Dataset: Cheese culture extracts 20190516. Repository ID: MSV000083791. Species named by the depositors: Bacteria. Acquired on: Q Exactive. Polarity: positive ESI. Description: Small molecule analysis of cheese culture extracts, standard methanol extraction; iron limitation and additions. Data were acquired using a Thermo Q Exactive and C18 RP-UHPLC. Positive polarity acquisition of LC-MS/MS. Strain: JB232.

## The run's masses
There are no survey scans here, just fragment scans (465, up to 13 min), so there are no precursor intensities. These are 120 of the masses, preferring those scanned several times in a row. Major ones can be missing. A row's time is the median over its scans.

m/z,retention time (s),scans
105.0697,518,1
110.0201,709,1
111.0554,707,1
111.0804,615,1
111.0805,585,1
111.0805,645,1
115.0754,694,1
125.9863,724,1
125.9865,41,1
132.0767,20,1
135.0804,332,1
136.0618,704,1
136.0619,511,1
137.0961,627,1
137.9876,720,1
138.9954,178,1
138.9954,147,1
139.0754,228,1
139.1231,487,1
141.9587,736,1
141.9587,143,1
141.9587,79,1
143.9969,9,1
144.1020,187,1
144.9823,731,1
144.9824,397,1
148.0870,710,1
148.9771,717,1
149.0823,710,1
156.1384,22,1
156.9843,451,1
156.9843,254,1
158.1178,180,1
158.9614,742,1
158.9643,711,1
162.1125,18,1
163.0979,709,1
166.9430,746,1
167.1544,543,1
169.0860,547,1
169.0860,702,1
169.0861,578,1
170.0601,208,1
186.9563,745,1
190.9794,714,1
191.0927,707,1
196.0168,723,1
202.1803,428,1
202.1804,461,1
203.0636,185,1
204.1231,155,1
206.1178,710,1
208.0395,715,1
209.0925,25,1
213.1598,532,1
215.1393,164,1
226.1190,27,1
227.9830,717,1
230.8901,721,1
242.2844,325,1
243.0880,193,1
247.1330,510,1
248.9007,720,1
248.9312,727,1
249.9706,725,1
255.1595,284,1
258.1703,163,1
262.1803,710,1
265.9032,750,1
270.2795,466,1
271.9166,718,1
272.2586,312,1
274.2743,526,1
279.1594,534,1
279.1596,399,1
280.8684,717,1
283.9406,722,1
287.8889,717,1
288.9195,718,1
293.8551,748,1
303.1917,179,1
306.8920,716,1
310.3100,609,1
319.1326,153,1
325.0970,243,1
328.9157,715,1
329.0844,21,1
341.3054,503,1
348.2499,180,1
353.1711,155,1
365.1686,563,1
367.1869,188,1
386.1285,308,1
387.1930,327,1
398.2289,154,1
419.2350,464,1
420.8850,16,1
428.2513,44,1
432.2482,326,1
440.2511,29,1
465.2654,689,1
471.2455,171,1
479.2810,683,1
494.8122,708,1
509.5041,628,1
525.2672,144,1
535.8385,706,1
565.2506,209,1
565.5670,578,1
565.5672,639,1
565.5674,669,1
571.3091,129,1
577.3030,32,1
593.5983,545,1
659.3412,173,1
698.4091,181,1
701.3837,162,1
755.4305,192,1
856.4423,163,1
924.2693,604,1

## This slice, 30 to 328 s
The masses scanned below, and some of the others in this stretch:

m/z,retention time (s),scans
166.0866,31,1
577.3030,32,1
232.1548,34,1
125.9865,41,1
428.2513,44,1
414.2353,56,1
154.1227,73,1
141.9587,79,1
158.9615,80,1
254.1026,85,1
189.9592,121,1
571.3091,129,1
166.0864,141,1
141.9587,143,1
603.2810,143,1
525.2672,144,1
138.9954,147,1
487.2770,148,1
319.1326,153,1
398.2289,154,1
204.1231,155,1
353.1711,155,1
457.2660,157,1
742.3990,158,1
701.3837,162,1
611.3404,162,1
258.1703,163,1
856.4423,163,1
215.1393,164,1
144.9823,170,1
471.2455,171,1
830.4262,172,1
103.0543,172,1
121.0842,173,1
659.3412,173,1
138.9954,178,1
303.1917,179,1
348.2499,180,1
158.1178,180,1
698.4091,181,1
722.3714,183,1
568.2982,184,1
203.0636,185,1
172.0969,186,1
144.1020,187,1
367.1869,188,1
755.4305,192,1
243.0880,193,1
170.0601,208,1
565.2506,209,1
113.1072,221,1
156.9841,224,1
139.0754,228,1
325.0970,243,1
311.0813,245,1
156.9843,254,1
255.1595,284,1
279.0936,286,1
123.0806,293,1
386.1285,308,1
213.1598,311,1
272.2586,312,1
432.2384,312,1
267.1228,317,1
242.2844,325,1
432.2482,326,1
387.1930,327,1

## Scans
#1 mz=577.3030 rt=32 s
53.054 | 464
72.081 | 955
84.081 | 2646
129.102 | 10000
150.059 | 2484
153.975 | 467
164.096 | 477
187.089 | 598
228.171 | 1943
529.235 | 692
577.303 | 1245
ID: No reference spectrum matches. No confident formula. Fragments with one fitting formula: 129.102 C6H13N2O+, 84.081 C5H10N+, 72.081 C4H10N+.

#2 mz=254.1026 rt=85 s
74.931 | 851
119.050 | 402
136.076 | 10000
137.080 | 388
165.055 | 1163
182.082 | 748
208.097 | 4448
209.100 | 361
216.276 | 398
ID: [M+H]+ of C12H15NO5, probably N-Lactoyl-tyrosine (N-Lac-Tyr), CC(O)C(=O)NC(Cc1ccc(O)cc1)C(=O)O. Class: Carboxylic acids and derivatives.
Annotated peaks:
208.097: C11H14NO3+ (CH2O2 lost)
182.082: C9H12NO3+ (*NC(Cc1ccc(O)cc1)C(=O)O)
165.055: C9H9O3+ (*C(Cc1ccc(O)cc1)C(=O)O)
136.076: C8H10NO+ tyrosine immonium
119.050: C8H7O+
Possible structures for C12H15NO5 [M+H]+ (probability):
0.90 N-Lactoyl-tyrosine (N-Lac-Tyr), CC(O)C(=O)NC(Cc1ccc(O)cc1)C(=O)O
0.10 not listed

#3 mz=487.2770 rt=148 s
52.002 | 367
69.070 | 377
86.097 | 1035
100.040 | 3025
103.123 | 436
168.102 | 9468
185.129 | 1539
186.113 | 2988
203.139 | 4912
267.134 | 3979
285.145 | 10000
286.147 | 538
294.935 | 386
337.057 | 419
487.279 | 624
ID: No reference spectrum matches. Candidate ion formulas, none certain: C22H39N4O8+ 0.47. Fragments with one fitting formula: 100.040 C4H6NO2+, 86.097 C5H12N+.

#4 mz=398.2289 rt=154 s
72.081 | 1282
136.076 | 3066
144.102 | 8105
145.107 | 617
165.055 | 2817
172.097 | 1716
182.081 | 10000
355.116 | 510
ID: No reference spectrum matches. Candidate ion formulas, none certain: C19H32N3O6+ 0.79. If right, neutral C19H31N3O6, [M+H]+. If C19H32N3O6+: assigned product ions: 182.081 C9H12NO3+, 172.097 C8H14NO3+, 165.055 C9H9O3+, 144.102 C7H14NO2+, 136.076 C8H10NO+, 72.081 C4H10N+.

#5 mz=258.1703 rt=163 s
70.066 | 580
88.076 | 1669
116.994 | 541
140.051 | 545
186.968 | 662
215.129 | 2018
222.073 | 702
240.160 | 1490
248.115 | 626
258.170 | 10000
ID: Ion C13H24NO4+, likely [M+H]+ of C13H23NO4; structure open.

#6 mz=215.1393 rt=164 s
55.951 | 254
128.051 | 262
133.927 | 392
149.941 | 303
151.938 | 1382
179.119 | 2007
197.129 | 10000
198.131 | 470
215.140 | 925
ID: [M+H]+ of C10H18N2O3; best candidate, uncertain: Dethiobiotin, CC1NC(=O)NC1CCCCCC(=O)O.
Annotated peaks:
215.140: precursor
197.129: C10H17N2O2+ (H2O lost)
179.119: C10H15N2O+ (2 H2O lost)
Possible structures for C10H18N2O3 [M+H]+ (probability):
0.68 Dethiobiotin, CC1NC(=O)NC1CCCCCC(=O)O
0.05 6-[(4R,5R)-5-(hydroxymethyl)-2-oxoimidazolidin-4-yl]hexanal, O=CCCCCCC1NC(=O)NC1CO
0.27 not listed

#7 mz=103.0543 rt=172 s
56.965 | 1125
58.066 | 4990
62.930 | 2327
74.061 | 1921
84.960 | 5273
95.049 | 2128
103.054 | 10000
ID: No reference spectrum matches. No confident formula.

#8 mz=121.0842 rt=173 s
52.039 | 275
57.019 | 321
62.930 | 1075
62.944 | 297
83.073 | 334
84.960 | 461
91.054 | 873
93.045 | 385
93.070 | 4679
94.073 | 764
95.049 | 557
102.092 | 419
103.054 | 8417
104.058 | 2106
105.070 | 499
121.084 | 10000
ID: The ion is C8H10N+. The selected precursor is its M+1 isotope peak.

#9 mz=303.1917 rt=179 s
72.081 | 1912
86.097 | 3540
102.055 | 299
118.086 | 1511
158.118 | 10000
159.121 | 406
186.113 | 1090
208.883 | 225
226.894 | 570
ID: Ion C14H27N2O5+, likely [M+H]+ of C14H26N2O5; structure open.
Annotated peaks:
186.113: C9H16NO3+
158.118: C8H16NO2+
118.086: C5H12NO2+
86.097: C5H12N+
72.081: C4H10N+

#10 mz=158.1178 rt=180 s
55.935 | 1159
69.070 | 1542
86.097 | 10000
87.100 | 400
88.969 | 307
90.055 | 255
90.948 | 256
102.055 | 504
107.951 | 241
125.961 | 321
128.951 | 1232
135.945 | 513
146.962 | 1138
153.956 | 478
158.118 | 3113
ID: The ion is C8H16NO2+. This scan alone may not settle the call.
Annotated peaks:
158.118: precursor
102.055: C4H8NO2+ (C4H8 lost)
86.097: C5H12N+ (C3H4O2 lost)
69.070: C5H9+ (C3H7NO2 lost)

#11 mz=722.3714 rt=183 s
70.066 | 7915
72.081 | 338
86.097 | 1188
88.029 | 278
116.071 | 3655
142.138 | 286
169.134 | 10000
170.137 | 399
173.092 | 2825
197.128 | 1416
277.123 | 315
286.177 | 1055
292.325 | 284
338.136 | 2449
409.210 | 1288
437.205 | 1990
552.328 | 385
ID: Ion C33H52N7O11+, likely [M+H]+ of C33H51N7O11; structure open. Class: Polypeptides.
Annotated peaks:
437.205: C20H29N4O7+
409.210: C19H29N4O6+
286.177: C13H24N3O4+
197.128: C10H17N2O2+
173.092: C7H13N2O3+
169.134: C9H17N2O+
116.071: C5H10NO2+
86.097: C5H12N+
70.066: C4H8N+

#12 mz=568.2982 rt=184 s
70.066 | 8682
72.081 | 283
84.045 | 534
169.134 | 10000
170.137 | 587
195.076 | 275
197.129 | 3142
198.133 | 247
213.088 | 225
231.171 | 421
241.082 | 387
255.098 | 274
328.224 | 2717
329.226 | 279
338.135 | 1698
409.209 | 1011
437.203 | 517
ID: Ion C26H42N5O9+, likely [M+H]+ of C26H41N5O9; structure open. Class: Polypeptides.
Annotated peaks:
437.203: C20H29N4O7+
409.209: C19H29N4O6+
338.135: C15H20N3O6+
328.224: C16H30N3O4+
231.171: C11H23N2O3+
197.129: C10H17N2O2+
169.134: C9H17N2O+
84.045: C4H6NO+
70.066: C4H8N+
Possible structures for C26H41N5O9 [M+H]+ (probability):
0.12 CC(C)CC(NC(=O)C(NC(=O)C1CCCN1C(=O)C(CCC(=O)O)NC(=O)C1CCC(=O)N1)C(C)C)C(=O)O (in silico)
0.88 not listed

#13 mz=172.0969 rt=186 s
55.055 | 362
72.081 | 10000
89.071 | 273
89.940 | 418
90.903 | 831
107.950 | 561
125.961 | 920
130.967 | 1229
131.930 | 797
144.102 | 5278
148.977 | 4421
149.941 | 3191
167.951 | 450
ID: The ion is C8H14NO3+.
Annotated peaks:
144.102: C7H14NO2+ (CO lost)
72.081: C4H10N+
Possible structures for C8H15NO4 [M+H-H2O]+ (probability):
0.13 N-Lactoyl-valine (N-Lac-Val), CC(O)C(=O)NC(C(=O)O)C(C)C
0.87 not listed

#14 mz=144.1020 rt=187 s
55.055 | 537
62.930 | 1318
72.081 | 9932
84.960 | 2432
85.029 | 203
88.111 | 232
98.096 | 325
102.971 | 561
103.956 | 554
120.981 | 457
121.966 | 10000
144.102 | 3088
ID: The ion is C7H14NO2+. Some main peaks are unassigned, so the spectrum may be mixed.

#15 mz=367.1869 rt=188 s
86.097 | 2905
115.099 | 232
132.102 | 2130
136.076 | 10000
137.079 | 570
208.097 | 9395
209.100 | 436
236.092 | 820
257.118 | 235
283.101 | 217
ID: Ion C18H27N2O6+, likely [M+H]+ of C18H26N2O6; structure open. Class: Polypeptides.
Annotated peaks:
236.092: C12H14NO4+
208.097: C11H14NO3+
136.076: C8H10NO+
132.102: C6H14NO2+
86.097: C5H12N+

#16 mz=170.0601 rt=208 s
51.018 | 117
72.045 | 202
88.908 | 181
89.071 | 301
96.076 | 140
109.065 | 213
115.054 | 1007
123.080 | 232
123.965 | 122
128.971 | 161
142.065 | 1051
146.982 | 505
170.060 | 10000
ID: The ion is C11H8NO+.

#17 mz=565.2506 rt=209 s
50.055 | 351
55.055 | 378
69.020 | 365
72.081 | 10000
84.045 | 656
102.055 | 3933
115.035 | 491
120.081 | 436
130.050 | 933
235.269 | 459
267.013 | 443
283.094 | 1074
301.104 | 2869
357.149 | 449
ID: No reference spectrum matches. Candidate ion formulas, none certain: C26H37N4O10+ 0.14. Fragments with one fitting formula: 130.050 C5H8NO3+, 102.055 C4H8NO2+, 84.045 C4H6NO+, 72.081 C4H10N+.

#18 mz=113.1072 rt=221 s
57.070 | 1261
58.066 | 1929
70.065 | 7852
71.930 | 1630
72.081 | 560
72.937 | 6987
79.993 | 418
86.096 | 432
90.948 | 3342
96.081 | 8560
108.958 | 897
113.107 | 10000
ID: Ion C6H13N2+, likely [M+H]+ of C6H12N2; structure open.
Annotated peaks:
113.107: precursor
96.081: C6H10N+ (NH3 lost)
86.096: C5H12N+ (HCN lost)
72.081: C4H10N+ (C2H3N lost)
70.065: C4H8N+ (C2H5N lost)
58.066: C3H8N+ (C3H5N lost)
57.070: C4H9+ (C2H4N2 lost)

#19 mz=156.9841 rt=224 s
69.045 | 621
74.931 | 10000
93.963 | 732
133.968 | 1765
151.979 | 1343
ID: Reads as inorganic or metal-containing ion.

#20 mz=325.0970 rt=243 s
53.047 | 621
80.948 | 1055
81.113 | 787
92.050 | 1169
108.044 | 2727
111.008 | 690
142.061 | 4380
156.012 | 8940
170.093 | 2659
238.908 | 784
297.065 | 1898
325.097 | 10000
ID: Ion C13H17N4O4S+, likely [M+H]+ of C13H16N4O4S; structure open. Class: Benzene and substituted derivatives.
Annotated peaks:
325.097: precursor
297.065: C11H13N4O4S+ (C2H4 lost)
170.093: C7H12N3O2+
156.012: C6H6NO2S+
142.061: C5H8N3O2+
111.008: C5H3O3+
108.044: C6H6NO+
92.050: C6H6N+
Possible structures for C13H16N4O4S [M+H]+ (probability):
0.09 CCOc1nc(NS(=O)(=O)c2ccc(N)cc2)cc(OC)n1 (in silico)
0.05 CCOc1cc(NS(=O)(=O)c2ccc(N)cc2)nc(OC)n1 (in silico)
0.03 CCOc1cc(OC)nc(NS(=O)(=O)c2ccc(N)cc2)n1 (in silico)
0.83 not listed

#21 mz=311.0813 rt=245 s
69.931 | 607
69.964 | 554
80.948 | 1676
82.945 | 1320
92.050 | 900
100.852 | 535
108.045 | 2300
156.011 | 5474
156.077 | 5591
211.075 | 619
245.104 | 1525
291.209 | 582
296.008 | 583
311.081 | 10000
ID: [M+H]+ of C12H14N4O4S, probably Sulfadimethoxine, COc1cc(NS(=O)(=O)c2ccc(N)cc2)nc(OC)n1.
Annotated peaks:
311.081: precursor
245.104: C12H13N4O2+ (H2O2S lost)
156.077: C6H10N3O2+ (*Nc1cc(OC)nc(OC)n1)
156.011: C6H6NO2S+ (*S(=O)(=O)c1ccc(N)cc1)
108.045: C6H6NO+
92.050: C6H6N+ (*c1ccc(N)cc1)
Possible structures for C12H14N4O4S [M+H]+ (probability):
0.71 Sulfadimethoxine, COc1cc(NS(=O)(=O)c2ccc(N)cc2)nc(OC)n1
0.12 Sulfadoxine, COc1ncnc(NS(=O)(=O)c2ccc(N)cc2)c1OC
0.08 sulphamoprine, COc1cc(OC)nc(NS(=O)(=O)c2ccc(N)cc2)n1
0.09 not listed

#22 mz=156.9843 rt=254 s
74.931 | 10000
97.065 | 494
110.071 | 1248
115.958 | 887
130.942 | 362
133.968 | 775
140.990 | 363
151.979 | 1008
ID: Reads as inorganic or metal-containing ion.

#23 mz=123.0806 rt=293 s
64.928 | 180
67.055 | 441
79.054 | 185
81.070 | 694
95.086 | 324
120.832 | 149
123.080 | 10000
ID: The ion is C8H11O+.
Annotated peaks:
123.080: precursor
95.086: C7H11+ (CO lost)
81.070: C6H9+ (C2H2O lost)
79.054: C6H7+ (C2H4O lost)
67.055: C5H7+ (C3H4O lost)

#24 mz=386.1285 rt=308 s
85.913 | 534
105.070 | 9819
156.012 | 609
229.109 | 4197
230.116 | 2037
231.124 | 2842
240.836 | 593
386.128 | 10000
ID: Ion C18H20N5O3S+, likely [M+H]+ of C18H19N5O3S; structure open.
Annotated peaks:
386.128: precursor
231.124: C12H15N4O+
230.116: C12H14N4O+•
229.109: C12H13N4O+
156.012: C6H6NO2S+
105.070: C8H9+

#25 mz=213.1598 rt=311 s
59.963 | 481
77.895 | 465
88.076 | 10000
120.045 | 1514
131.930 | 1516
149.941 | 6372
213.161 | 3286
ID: [M+H]+ of C11H20N2O2; a weak lead is N-cyclohexylmorpholine-4-carboxamide, O=C(NC1CCCCC1)N1CCOCC1 or something close to it. Class: Oxazinanes.
Annotated peaks:
213.161: precursor
88.076: C4H10NO+
Possible structures for C11H20N2O2 [M+H]+ (probability):
0.39 N-cyclohexylmorpholine-4-carboxamide, O=C(NC1CCCCC1)N1CCOCC1
0.61 not listed

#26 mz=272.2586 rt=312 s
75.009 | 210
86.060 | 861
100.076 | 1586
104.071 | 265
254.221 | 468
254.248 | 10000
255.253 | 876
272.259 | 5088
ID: Ion C16H34NO2+, likely [M+H]+ of C16H33NO2; structure open.
Annotated peaks:
272.259: precursor
254.248: C16H32NO+ (H2O lost)
100.076: C5H10NO+
86.060: C4H8NO+
Possible structures for C16H33NO2 [M+H]+ (probability):
0.11 CCCCCCCCCCCCN1CCOC(O)C1 (in silico)
0.89 not listed

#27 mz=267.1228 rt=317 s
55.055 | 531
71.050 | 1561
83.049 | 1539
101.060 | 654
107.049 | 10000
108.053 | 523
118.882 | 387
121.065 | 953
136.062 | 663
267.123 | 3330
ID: The ion is C14H19O5+.
Annotated peaks:
267.123: precursor
121.065: C8H9O+
107.049: C7H7O+
101.060: C5H9O2+
83.049: C5H7O+
71.050: C4H7O+
55.055: C4H7+

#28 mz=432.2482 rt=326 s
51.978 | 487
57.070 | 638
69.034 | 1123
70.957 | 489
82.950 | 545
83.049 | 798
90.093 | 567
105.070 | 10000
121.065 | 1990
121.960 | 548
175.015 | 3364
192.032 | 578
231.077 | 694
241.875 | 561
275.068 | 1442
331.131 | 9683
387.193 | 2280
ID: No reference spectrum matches. No confident formula. Fragments with one fitting formula: 121.065 C8H9O+, 105.070 C8H9+, 83.049 C5H7O+, 69.034 C4H5O+, 57.070 C4H9+.

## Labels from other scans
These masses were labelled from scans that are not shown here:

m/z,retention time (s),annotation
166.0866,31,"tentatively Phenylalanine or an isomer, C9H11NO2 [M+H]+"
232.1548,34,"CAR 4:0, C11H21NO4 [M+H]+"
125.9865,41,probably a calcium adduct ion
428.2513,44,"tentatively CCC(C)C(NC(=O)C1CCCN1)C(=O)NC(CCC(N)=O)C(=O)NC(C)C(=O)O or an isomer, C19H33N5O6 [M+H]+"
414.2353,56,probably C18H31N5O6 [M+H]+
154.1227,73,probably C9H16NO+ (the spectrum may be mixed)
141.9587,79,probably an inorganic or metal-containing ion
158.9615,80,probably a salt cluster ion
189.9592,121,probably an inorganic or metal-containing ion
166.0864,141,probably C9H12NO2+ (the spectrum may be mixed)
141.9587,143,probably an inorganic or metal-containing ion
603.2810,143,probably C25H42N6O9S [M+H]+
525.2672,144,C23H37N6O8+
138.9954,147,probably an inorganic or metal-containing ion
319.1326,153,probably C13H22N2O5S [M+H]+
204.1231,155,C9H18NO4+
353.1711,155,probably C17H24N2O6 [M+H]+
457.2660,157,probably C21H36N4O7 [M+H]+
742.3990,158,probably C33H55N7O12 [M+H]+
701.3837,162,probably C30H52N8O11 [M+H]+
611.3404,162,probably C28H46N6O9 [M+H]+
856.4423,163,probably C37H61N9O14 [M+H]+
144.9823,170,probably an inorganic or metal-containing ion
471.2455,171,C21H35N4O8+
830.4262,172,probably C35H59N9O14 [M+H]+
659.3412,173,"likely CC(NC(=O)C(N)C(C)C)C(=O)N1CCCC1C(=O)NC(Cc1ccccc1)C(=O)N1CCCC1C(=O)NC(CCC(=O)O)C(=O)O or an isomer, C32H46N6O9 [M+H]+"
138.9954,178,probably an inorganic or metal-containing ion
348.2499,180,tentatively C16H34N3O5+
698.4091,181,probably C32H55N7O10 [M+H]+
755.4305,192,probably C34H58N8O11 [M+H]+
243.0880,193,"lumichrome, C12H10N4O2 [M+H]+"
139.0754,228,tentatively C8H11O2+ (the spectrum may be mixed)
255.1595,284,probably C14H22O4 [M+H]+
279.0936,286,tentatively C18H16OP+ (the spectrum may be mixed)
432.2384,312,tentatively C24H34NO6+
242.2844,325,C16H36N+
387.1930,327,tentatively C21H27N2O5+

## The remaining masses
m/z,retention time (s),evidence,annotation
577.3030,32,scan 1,unknown
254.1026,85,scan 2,"likely N-Lactoyl-tyrosine (N-Lac-Tyr), C12H15NO5 [M+H]+"
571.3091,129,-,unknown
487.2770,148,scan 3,unknown
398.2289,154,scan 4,unknown
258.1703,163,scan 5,probably C13H23NO4 [M+H]+
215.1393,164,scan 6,"tentatively Dethiobiotin, C10H18N2O3 [M+H]+"
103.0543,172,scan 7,unknown
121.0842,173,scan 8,perhaps an isotope peak of C8H10N+
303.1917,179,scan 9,probably C14H26N2O5 [M+H]+
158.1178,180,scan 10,probably C8H16NO2+
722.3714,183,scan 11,probably C33H51N7O11 [M+H]+
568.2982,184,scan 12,probably C26H41N5O9 [M+H]+
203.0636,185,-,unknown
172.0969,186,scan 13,C8H14NO3+
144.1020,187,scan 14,probably C7H14NO2+ (the spectrum may be mixed)
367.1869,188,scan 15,probably C18H26N2O6 [M+H]+
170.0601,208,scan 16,probably C11H8NO+
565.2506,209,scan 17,unknown
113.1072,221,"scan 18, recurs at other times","probably C6H12N2 [M+H]+ (perhaps background, or a peak's tail)"
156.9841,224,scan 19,probably an inorganic or metal-containing ion
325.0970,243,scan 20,probably C13H16N4O4S [M+H]+
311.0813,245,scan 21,"likely Sulfadimethoxine, C12H14N4O4S [M+H]+, often an added standard"
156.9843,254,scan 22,probably an inorganic or metal-containing ion
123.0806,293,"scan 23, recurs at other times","C8H11O+ (perhaps background, or a peak's tail)"
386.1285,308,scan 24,probably C18H19N5O3S [M+H]+
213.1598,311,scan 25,"tentatively N-cyclohexylmorpholine-4-carboxamide or an isomer, C11H20N2O2 [M+H]+, usually a lab contaminant"
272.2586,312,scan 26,probably C16H33NO2 [M+H]+
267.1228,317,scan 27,C14H19O5+
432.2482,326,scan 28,unknown